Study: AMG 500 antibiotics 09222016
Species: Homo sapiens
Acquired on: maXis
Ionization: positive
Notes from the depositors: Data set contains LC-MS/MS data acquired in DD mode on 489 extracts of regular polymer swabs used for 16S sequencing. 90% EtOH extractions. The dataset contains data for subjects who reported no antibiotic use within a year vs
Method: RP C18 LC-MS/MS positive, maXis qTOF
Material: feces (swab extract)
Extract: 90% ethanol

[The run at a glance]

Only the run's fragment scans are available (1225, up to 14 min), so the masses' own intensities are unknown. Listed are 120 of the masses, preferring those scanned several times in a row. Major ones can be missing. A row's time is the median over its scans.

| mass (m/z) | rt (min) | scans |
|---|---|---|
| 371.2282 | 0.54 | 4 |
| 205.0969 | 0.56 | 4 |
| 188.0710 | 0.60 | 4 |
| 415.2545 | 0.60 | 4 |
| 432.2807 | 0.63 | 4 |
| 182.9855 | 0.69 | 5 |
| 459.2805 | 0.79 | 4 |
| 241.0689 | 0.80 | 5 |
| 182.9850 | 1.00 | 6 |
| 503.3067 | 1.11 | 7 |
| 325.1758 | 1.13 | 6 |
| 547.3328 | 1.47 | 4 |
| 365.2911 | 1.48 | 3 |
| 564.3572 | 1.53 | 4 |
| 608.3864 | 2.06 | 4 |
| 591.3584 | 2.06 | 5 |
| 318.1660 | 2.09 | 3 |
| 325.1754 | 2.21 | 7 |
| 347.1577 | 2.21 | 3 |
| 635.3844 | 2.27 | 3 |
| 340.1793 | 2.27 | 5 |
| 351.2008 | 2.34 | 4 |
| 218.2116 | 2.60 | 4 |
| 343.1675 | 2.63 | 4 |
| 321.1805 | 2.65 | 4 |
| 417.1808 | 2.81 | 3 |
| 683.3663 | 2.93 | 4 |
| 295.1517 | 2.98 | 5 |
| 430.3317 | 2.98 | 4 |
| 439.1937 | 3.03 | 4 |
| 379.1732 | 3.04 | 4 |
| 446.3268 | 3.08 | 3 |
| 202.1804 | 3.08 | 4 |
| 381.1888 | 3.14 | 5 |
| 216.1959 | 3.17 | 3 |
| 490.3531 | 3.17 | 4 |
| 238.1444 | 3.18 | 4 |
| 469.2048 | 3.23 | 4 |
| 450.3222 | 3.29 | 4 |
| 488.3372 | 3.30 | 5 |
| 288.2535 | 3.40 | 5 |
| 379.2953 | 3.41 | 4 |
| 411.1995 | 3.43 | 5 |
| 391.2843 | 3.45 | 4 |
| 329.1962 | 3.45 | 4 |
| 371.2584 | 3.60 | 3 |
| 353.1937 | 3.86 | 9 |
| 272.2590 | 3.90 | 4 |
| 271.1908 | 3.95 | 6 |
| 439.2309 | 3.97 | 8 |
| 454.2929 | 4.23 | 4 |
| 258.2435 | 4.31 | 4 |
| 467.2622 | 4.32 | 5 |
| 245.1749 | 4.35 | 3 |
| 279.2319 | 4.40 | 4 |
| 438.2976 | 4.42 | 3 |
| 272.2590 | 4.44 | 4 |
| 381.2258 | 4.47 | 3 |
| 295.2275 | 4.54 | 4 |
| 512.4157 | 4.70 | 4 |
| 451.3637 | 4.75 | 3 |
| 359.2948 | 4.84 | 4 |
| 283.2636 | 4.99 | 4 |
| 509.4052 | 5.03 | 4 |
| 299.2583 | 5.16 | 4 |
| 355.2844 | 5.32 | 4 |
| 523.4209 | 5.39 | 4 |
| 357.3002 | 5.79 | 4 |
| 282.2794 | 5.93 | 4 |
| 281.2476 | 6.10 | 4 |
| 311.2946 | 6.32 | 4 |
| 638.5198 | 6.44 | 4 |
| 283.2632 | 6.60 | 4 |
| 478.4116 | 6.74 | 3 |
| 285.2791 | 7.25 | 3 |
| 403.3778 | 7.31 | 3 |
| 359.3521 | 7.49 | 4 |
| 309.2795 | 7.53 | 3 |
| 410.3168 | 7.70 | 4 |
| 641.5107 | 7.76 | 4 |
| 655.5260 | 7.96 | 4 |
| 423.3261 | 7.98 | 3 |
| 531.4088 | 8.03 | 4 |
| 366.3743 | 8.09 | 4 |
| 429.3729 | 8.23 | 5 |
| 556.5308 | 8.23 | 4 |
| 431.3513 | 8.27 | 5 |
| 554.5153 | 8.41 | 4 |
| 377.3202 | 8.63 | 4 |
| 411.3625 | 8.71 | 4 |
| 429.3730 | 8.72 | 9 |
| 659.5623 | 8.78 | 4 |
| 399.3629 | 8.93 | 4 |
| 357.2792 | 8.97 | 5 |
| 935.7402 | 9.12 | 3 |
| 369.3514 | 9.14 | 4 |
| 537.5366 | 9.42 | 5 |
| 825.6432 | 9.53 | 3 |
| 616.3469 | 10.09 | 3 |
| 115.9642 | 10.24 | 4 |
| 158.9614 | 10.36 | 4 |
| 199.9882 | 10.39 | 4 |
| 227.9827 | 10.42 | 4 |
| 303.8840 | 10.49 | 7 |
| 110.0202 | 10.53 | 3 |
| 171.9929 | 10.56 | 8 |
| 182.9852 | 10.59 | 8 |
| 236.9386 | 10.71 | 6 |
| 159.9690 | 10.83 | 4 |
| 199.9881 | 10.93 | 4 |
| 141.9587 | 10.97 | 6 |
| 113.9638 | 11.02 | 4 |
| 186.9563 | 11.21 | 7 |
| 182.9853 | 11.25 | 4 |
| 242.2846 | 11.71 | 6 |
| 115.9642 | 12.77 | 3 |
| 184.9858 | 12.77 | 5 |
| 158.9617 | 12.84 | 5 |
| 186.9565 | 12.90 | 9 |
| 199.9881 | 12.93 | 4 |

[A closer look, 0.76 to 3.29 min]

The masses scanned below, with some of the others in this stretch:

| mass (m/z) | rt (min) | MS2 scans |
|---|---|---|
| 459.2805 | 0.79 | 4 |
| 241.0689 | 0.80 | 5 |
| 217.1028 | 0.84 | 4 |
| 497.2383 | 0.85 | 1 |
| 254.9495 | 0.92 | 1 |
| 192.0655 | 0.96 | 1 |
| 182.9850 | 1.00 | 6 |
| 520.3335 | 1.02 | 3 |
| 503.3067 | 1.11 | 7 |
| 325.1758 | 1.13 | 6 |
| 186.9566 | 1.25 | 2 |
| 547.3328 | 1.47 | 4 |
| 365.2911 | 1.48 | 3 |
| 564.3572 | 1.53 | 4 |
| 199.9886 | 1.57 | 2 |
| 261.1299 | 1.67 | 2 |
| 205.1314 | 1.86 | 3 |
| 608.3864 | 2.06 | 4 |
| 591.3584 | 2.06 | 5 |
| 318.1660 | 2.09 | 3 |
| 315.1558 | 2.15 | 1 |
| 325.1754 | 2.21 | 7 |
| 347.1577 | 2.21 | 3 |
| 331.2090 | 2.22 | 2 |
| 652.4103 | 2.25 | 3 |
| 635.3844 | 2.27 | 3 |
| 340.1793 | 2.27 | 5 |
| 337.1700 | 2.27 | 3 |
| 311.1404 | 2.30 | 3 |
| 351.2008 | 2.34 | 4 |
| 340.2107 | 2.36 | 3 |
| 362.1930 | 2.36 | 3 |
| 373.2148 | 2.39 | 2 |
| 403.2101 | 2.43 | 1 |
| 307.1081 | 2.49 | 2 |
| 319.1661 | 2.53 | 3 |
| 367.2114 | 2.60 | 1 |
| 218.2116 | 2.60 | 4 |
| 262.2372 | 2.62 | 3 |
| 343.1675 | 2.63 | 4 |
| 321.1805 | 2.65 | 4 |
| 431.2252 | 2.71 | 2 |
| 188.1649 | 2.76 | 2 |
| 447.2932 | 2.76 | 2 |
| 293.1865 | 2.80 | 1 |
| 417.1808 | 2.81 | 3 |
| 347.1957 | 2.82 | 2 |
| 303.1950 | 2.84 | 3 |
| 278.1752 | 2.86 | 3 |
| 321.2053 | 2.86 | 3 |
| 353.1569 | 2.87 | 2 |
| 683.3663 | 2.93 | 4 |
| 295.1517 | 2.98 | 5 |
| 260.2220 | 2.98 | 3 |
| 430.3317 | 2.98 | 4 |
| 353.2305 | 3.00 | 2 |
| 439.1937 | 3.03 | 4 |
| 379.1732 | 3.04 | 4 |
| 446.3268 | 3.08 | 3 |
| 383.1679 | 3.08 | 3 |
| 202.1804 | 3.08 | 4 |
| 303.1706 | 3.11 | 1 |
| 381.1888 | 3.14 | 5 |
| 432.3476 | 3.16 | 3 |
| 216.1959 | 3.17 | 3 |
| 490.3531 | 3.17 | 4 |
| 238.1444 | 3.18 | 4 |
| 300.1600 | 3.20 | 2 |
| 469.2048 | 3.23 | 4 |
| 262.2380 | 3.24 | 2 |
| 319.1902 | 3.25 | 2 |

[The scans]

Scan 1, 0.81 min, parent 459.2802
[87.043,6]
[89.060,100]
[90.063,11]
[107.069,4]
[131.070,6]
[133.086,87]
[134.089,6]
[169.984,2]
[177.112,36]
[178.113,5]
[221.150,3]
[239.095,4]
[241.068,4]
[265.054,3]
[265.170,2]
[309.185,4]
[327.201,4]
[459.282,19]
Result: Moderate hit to decaethylene glycol, OCCOCCOCCOCCOCCOCCOCCOCCOCCOCCO; C20H42O11 as [M+H]+. The formula is firmer than the structure.
Peaks:
459.282 C20H43O11+ (precursor)
327.201 C14H31O8+
177.112 C8H17O4+
133.086 C6H13O3+
131.070 C6H11O3+
107.069 C4H11O3+
89.060 C4H9O2+
87.043 C4H7O2+

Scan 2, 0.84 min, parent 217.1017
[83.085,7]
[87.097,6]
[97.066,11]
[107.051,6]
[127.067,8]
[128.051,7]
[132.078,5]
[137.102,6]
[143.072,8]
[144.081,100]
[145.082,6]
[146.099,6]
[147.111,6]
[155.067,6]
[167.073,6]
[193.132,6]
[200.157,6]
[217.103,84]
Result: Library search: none. No confident formula. Low-mass fragments fit 97.066 C6H9O+, 83.085 C6H11+.

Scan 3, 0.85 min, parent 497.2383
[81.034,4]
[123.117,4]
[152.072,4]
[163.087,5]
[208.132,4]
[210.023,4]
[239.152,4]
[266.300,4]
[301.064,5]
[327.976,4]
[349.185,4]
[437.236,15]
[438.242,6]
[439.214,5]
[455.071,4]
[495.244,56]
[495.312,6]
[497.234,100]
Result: Elutes with scan 1, and together they fit one molecule, C20H42O11, as [M+H]+ there and [M+K]+ here. Going by this scan only: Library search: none. No confident formula. Low-mass fragments fit 152.072 C8H10NO2+, 123.117 C9H15+.

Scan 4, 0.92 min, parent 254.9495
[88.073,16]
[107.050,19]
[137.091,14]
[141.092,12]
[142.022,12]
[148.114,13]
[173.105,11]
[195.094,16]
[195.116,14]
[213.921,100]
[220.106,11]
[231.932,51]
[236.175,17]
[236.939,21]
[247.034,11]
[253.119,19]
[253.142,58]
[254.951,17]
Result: Ion formula probably C7H6Cl3N2O2+. Much of the strong signal is not assigned to this ion.

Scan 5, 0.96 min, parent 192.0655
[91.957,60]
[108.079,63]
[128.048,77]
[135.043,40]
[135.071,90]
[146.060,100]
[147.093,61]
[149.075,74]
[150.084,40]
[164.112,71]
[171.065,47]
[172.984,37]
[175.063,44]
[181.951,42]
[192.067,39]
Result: Ion C10H10NO3+, likely [M+H]+ of C10H9NO3; structure open.

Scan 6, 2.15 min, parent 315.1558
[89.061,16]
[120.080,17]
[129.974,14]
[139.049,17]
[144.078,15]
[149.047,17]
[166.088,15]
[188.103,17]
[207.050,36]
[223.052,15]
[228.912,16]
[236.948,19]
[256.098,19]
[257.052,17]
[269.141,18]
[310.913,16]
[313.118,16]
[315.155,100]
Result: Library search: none. No confident formula. Low-mass fragments fit 120.080 C8H10N+.

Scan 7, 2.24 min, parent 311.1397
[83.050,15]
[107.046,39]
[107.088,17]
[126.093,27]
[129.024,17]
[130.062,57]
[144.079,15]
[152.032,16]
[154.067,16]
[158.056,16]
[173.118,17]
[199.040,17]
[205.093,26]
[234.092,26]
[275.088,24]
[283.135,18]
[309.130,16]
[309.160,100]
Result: Ion formula probably C18H19N2O3+. Much of the strong signal is not assigned to this ion.

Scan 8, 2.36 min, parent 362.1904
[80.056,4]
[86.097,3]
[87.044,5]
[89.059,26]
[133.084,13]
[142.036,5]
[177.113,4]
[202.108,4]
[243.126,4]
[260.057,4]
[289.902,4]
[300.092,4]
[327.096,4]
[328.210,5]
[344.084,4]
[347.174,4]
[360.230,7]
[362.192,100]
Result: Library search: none. No confident formula. Low-mass fragments fit 89.059 C4H9O2+, 87.044 C4H7O2+, 86.097 C5H12N+.

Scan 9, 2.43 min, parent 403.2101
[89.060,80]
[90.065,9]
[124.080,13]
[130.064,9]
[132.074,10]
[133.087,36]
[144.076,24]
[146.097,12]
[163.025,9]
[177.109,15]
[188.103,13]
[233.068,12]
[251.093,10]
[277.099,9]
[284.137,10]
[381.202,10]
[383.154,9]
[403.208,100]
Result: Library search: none. No confident formula. Low-mass fragments fit 146.097 C10H12N+, 144.076 C5H10N3O2+, 89.060 C4H9O2+.

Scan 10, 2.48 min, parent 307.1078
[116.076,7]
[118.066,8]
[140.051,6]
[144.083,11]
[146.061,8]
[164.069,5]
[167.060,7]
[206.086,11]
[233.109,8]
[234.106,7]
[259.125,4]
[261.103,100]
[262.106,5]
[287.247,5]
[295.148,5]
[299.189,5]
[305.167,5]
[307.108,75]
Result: Ion C18H15N2O3+, likely [M+H]+ of C18H14N2O3; structure open. This scan alone may not settle the call. Estimated probability 0.71.
Peaks:
307.108 C18H15N2O3+ (precursor)
261.103 C17H13N2O+ loss of CH2O2
167.060 C11H7N2+

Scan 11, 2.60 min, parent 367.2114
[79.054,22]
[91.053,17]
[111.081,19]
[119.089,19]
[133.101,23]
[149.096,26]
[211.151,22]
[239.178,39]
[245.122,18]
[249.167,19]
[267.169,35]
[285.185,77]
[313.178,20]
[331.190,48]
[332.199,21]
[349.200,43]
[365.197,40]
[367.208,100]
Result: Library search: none. No confident formula. Neutral losses: H2O to 349.200, 2 H2O to 331.190. Low-mass fragments fit 133.101 C10H13+, 111.081 C7H11O+, 79.054 C6H7+.

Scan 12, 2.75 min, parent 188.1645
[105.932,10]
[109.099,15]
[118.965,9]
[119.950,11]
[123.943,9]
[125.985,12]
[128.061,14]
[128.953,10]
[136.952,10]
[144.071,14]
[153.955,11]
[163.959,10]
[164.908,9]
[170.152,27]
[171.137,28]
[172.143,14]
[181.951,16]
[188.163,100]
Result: Composition C10H22NO2+; not identified further.

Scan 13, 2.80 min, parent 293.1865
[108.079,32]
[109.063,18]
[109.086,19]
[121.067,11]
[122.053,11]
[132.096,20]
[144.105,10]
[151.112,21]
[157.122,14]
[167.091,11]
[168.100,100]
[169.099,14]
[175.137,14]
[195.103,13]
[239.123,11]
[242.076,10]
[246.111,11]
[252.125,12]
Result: Composition C16H25N2O3+; not identified further. This scan alone may not settle the call. Much of the strong signal is not assigned to this ion.

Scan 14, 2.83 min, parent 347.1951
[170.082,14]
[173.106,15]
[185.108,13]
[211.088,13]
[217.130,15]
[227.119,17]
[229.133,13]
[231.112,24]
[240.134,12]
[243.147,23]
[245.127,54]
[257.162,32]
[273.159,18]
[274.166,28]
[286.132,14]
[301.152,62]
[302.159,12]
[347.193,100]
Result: Ion formula probably C14H27N4O6+. This spectrum alone may not be enough to confirm it. Estimated probability 0.65.
Candidates for C14H26N4O6 [M+H]+, with the chance of each:
Asn-Thr-Leu, CC(C)CC(NC(=O)C(NC(=O)C(N)CC(N)=O)C(C)O)C(=O)O (0.11)
Asn-Thr-Ile, CCC(C)C(NC(=O)C(NC(=O)C(N)CC(N)=O)C(C)O)C(=O)O (0.03)
other (0.86)
Peaks:
347.193 C14H27N4O6+ (precursor)
274.166 C13H24NO5+ loss of CH3N3O
240.134 C11H18N3O3+
231.112 C13H15N2O2+
217.130 C8H17N4O3+
185.108 C12H13N2+
170.082 C8H12NO3+

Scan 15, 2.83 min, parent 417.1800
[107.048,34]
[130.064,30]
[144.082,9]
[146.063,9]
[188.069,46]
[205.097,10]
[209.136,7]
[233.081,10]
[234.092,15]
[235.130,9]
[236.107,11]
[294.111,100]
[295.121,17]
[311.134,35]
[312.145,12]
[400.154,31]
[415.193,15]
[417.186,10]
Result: Ion C25H25N2O4+, likely [M+H]+ of C25H24N2O4; structure open. Estimated probability 0.89.
Peaks:
417.186 C25H25N2O4+ (precursor)
400.154 C25H22NO4+ loss of NH3
312.145 C18H20N2O3+•
295.121 C21H15N2+
294.111 C18H16NO3+
236.107 C16H14NO+
234.092 C16H12NO+
233.081 C13H13O4+
205.097 C11H13N2O2+
144.082 C10H10N+
130.064 C9H8N+
107.048 C7H7O+

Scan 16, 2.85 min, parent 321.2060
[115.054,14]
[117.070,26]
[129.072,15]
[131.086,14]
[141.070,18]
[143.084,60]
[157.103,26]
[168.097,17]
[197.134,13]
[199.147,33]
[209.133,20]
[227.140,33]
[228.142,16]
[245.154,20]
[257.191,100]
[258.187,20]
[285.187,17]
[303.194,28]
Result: Composition C19H29O4+; not identified further. Estimated probability 0.99.
Peaks:
303.194 C19H27O3+ loss of H2O
257.191 C18H25O+ loss of CH2O2 + H2O
245.154 C16H21O2+ loss of C3H8O2
209.133 C16H17+
199.147 C15H19+
141.070 C11H9+
131.086 C10H11+
117.070 C9H9+
115.054 C9H7+

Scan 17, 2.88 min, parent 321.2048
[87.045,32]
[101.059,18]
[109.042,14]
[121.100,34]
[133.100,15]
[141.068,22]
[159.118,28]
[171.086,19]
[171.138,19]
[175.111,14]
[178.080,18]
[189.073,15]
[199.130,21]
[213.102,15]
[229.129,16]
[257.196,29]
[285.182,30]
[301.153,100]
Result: Ion formula probably C19H29O4+. Much of the strong signal is not assigned to this ion.

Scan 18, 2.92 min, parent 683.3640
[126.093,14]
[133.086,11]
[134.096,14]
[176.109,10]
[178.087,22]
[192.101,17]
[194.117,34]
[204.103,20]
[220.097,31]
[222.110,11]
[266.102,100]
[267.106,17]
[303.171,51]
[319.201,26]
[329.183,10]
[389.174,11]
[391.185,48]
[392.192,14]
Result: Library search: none. No confident formula. Low-mass fragments fit 134.096 C9H12N+, 133.086 C6H13O3+.

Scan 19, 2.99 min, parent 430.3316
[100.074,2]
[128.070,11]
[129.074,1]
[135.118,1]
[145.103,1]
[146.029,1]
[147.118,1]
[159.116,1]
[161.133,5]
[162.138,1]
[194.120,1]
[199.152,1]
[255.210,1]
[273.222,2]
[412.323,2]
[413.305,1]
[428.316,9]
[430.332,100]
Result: Composition C27H44NO3+; not identified further. Estimated probability 0.99.
Peaks:
430.332 C27H44NO3+ (precursor)
413.305 C27H41O3+ loss of NH3
412.323 C27H42NO2+ loss of H2O
273.222 C19H29O+
255.210 C19H27+
161.133 C12H17+
147.118 C11H15+
128.070 C6H10NO2+

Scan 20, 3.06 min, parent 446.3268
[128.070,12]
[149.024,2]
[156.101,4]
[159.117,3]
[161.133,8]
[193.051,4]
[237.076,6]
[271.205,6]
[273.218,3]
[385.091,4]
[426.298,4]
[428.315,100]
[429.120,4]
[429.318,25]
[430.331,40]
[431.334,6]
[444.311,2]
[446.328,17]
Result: Composition C27H44NO4+; not identified further. Estimated probability 0.99.
Peaks:
446.328 C27H44NO4+ (precursor)
428.315 C27H42NO3+ loss of H2O
271.205 C19H27O+
193.051 C10H9O4+
161.133 C12H17+
128.070 C6H10NO2+

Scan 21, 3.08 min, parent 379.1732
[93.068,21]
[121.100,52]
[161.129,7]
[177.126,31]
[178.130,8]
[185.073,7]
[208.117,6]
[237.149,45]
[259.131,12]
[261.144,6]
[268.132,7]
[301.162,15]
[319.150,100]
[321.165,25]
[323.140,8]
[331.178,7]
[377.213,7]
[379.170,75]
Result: Ion C18H28NaO7+, likely [M+Na]+ of C18H28O7; structure open. Estimated probability 0.93.
Peaks:
379.170 C18H28NaO7+ (precursor)
319.150 C16H24NaO5+ loss of C2H4O2
237.149 C14H21O3+
177.126 C12H17O+

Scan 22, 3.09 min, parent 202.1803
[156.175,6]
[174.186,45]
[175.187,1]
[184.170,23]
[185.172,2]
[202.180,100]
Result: Ion C11H24NO2+, likely [M+H]+ of C11H23NO2; structure open. Estimated probability 0.97.
Candidates for C11H23NO2 [M+H]+, with the chance of each:
CCCCCCCCN(C=O)CCO (in silico) (0.18)
other (0.82)
Peaks:
202.180 C11H24NO2+ (precursor)
184.170 C11H22NO+ loss of H2O
174.186 C10H24NO+ loss of CO
156.175 C10H22N+ loss of CH2O2

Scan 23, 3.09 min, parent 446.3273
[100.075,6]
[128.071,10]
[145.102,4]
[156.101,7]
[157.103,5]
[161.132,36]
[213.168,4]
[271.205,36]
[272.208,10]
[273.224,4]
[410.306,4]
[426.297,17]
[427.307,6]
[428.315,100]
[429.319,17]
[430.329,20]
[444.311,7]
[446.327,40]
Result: Composition C27H44NO4+; not identified further. Estimated probability 1.00.
Peaks:
446.327 C27H44NO4+ (precursor)
428.315 C27H42NO3+ loss of H2O
410.306 C27H40NO2+ loss of 2 H2O
271.205 C19H27O+
161.132 C12H17+
128.071 C6H10NO2+
100.075 C5H10NO+

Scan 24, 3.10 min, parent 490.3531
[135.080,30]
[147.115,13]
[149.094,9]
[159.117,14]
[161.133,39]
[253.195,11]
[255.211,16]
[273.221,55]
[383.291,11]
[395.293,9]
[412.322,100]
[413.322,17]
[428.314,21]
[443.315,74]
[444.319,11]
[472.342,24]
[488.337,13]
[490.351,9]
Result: Ion C29H48NO5+, likely [M+H]+ of C29H47NO5; structure open. Estimated probability 0.94. Class: Steroids and steroid derivatives.
Peaks:
490.351 C29H48NO5+ (precursor)
472.342 C29H46NO4+ loss of H2O
443.315 C28H43O4+ loss of CH5NO
428.314 C27H42NO3+ loss of C2H6O2
412.322 C27H42NO2+ loss of C2H6O3
395.293 C27H39O2+
273.221 C19H29O+
255.211 C19H27+
253.195 C19H25+
161.133 C12H17+
159.117 C12H15+
135.080 C9H11O+

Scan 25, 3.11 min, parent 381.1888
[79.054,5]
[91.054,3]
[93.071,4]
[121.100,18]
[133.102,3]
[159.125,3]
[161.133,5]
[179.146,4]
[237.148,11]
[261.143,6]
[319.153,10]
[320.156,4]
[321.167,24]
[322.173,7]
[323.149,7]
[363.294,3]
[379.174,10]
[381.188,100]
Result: Ion C18H30NaO7+, likely [M+Na]+ of C18H30O7; structure open. Estimated probability 0.95.
Candidates for C18H30O7 [M+Na]+, with the chance of each:
2-[6-(2,4-diacetyloxybutyl)-3-methyloxan-2-yl]ethyl acetate, CC(=O)OCCC(CC1CCC(C)C(CCOC(C)=O)O1)OC(C)=O (0.15)
other (0.85)
Peaks:
381.188 C18H30NaO7+ (precursor)
321.167 C16H26NaO5+ loss of C2H4O2
237.148 C14H21O3+
161.133 C12H17+
133.102 C10H13+
121.100 C9H13+
91.054 C7H7+
79.054 C6H7+

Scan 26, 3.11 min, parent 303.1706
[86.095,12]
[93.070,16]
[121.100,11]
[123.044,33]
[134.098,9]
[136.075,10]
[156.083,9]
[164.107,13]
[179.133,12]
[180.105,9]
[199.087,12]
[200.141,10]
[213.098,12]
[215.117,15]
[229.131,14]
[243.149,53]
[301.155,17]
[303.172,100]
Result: Ion C17H23N2O3+, likely [M+H]+ of C17H22N2O3; structure open. Estimated probability 0.74.
Peaks:
303.172 C17H23N2O3+ (precursor)
243.149 C15H19N2O+ loss of C2H4O2
215.117 C13H15N2O+ loss of C4H8O2
199.087 C12H11N2O+
164.107 C10H14NO+
136.075 C8H10NO+
123.044 C7H7O2+
93.070 C7H9+

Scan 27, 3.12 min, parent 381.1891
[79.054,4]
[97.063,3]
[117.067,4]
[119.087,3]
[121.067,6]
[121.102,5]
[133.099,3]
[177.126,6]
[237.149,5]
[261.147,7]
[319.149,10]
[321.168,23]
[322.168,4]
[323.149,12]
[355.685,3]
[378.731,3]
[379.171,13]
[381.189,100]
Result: Ion C18H30NaO7+, likely [M+Na]+ of C18H30O7; structure open. Estimated probability 0.92.
Candidates for C18H30O7 [M+Na]+, with the chance of each:
2-[6-(2,4-diacetyloxybutyl)-3-methyloxan-2-yl]ethyl acetate, CC(=O)OCCC(CC1CCC(C)C(CCOC(C)=O)O1)OC(C)=O (0.15)
other (0.85)
Peaks:
381.189 C18H30NaO7+ (precursor)
321.168 C16H26NaO5+ loss of C2H4O2
237.149 C14H21O3+
177.126 C10H18NaO+
121.102 C9H13+
97.063 C4H10NaO+
79.054 C6H7+

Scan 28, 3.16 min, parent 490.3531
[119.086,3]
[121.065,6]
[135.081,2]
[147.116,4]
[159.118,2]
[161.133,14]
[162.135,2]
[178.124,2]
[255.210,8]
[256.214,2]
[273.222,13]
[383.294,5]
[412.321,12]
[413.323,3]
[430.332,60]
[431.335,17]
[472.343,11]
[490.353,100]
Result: Ion C29H48NO5+, likely [M+H]+ of C29H47NO5; structure open. Estimated probability 0.94.
Candidates for C29H47NO5 [M+H]+, with the chance of each:
CC(=O)OC1CC(CO)CNC12OC1CC3C4CCC5CC(O)CCC5(C)C4CCC3(C)C1C2C (in silico) (0.15)
CC(=O)OC1CCC2(C)C(CCC3C2CCC2(C)C3CC3OC4(NCC(CO)CC4O)C(C)C32)C1 (in silico) (0.03)
other (0.82)
Peaks:
490.353 C29H48NO5+ (precursor)
472.343 C29H46NO4+ loss of H2O
430.332 C27H44NO3+ loss of C2H4O2
412.321 C27H42NO2+ loss of C2H6O3
383.294 C26H39O2+
273.222 C19H29O+
255.210 C19H27+
161.133 C12H17+
159.118 C12H15+
147.116 C11H15+
135.081 C9H11O+
121.065 C8H9O+
119.086 C9H11+

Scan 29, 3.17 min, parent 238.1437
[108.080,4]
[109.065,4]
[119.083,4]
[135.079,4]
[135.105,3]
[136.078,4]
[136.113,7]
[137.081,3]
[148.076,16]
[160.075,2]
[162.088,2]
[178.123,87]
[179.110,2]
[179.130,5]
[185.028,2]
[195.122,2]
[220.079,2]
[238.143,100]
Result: Ion C13H20NO3+, likely [M+H]+ of C13H19NO3; structure open. Estimated probability 0.85.
Peaks:
238.143 C13H20NO3+ (precursor)
178.123 C11H16NO+ loss of C2H4O2
148.076 C9H10NO+ loss of C4H10O2
136.113 C9H14N+
109.065 C7H9O+
108.080 C7H10N+

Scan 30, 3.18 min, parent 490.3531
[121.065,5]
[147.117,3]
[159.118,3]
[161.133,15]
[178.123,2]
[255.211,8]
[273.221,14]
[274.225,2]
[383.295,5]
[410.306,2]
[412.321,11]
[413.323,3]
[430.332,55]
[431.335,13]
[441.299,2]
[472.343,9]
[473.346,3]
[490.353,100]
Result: Composition C29H48NO5+; not identified further. Estimated probability 1.00. Class: Steroids and steroid derivatives.
Peaks:
490.353 C29H48NO5+ (precursor)
472.343 C29H46NO4+ loss of H2O
441.299 C28H41O4+
430.332 C27H44NO3+ loss of C2H4O2
412.321 C27H42NO2+ loss of C2H6O3
410.306 C27H40NO2+
383.295 C26H39O2+
273.221 C19H29O+
255.211 C19H27+
178.123 C11H16NO+
161.133 C12H17+
159.118 C12H15+
147.117 C11H15+
121.065 C8H9O+

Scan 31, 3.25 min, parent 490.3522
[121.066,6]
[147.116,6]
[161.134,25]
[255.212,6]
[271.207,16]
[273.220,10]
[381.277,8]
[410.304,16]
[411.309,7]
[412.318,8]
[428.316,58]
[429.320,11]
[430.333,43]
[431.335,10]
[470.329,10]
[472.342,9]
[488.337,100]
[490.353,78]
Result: Ion C29H48NO5+, likely [M+H]+ of C29H47NO5; structure open.

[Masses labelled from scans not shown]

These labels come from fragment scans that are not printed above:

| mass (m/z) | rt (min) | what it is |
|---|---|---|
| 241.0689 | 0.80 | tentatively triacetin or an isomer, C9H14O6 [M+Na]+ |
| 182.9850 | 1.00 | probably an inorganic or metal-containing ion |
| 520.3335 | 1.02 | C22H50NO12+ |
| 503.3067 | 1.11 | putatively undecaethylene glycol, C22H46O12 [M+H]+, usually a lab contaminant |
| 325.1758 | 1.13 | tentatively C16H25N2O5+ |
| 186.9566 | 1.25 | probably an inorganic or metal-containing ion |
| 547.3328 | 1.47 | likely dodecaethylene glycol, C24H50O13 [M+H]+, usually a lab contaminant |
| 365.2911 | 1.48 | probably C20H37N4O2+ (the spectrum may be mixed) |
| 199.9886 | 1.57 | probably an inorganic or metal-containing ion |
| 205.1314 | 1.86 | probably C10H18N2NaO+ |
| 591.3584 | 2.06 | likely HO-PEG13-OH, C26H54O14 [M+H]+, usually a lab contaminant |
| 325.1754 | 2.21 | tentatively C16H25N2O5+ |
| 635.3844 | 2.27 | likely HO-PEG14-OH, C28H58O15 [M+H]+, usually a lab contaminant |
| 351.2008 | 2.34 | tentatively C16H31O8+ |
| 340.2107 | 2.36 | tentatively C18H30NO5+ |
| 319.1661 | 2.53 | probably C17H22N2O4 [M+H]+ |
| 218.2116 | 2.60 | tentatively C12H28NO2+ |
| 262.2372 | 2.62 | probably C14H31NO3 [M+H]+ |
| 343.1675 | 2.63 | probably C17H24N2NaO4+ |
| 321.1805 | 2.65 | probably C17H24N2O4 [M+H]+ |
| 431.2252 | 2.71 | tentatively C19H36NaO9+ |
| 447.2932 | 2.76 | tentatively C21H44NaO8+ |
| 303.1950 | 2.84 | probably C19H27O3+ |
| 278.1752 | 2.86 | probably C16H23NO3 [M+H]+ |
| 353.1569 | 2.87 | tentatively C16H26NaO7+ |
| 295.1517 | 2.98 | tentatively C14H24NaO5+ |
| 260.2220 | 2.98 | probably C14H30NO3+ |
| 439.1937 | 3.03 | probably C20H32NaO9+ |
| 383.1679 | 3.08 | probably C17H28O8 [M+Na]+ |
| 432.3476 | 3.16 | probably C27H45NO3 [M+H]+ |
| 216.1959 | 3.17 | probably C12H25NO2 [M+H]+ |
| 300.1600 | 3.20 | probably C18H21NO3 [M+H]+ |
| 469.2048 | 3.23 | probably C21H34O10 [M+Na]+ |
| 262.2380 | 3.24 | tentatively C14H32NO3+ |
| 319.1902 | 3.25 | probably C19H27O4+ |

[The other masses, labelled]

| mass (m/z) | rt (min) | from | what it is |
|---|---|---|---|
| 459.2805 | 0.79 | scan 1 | tentatively decaethylene glycol or an isomer, C20H42O11 [M+H]+, usually a lab contaminant |
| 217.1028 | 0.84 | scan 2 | unlabelled |
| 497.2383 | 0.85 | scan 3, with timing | probably [M+K]+ of the molecule that gives 459.2805 (tentatively decaethylene glycol or an isomer), usually a lab contaminant |
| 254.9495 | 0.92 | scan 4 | tentatively C7H6Cl3N2O2+ (the spectrum may be mixed) |
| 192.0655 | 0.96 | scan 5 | probably C10H9NO3 [M+H]+ |
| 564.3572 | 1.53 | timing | probably [M+NH4]+ of the molecule that gives 547.3328 (likely dodecaethylene glycol), usually a lab contaminant |
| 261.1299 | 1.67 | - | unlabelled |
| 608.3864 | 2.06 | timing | probably [M+NH4]+ of the molecule that gives 591.3584 (likely HO-PEG13-OH), usually a lab contaminant |
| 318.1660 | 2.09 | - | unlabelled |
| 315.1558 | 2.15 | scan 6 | unlabelled |
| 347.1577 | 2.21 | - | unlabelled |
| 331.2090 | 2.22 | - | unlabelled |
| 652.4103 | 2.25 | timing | probably [M+NH4]+ of the molecule that gives 635.3844 (likely HO-PEG14-OH), usually a lab contaminant |
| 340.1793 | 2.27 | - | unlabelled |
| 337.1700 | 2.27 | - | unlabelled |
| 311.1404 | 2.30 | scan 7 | tentatively C18H19N2O3+ (the spectrum may be mixed) |
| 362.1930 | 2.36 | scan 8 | unlabelled |
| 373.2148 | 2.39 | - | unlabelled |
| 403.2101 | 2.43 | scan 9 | unlabelled |
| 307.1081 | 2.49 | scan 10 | probably C18H14N2O3 [M+H]+ |
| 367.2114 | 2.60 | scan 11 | unlabelled |
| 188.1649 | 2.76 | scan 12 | probably C10H22NO2+ |
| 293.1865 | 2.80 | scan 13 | probably C16H25N2O3+ (the spectrum may be mixed) |
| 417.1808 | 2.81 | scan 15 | probably C25H24N2O4 [M+H]+ |
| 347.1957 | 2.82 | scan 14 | tentatively C14H27N4O6+ |
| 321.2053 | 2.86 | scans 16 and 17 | C19H29O4+ |
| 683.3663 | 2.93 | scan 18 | unlabelled |
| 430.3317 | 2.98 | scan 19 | C27H44NO3+ |
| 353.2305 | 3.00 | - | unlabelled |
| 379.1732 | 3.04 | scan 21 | probably C18H28O7 [M+Na]+ |
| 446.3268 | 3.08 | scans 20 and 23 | C27H44NO4+ |
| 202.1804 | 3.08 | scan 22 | probably C11H23NO2 [M+H]+ |
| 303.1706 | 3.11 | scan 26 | probably C17H22N2O3 [M+H]+ |
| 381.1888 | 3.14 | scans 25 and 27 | probably C18H30O7 [M+Na]+ |
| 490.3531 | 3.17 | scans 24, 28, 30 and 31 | probably C29H47NO5 [M+H]+ |
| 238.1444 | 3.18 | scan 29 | probably C13H19NO3 [M+H]+ |

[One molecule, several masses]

- At 0.79 min, 2 masses probably come from one molecule, tentatively decaethylene glycol or an isomer (C20H42O11), usually a lab contaminant: 459.2805 [M+H]+ and 497.2383 [M+K]+.
- At 1.47 min, 2 masses probably come from one molecule, likely dodecaethylene glycol (C24H50O13), usually a lab contaminant: 547.3328 [M+H]+ and 564.3572 [M+NH4]+.
- At 2.06 min, 2 masses probably come from one molecule, likely HO-PEG13-OH (C26H54O14), usually a lab contaminant: 591.3584 [M+H]+ and 608.3864 [M+NH4]+.
- At 2.27 min, 2 masses probably come from one molecule, likely HO-PEG14-OH (C28H58O15), usually a lab contaminant: 635.3844 [M+H]+ and 652.4103 [M+NH4]+.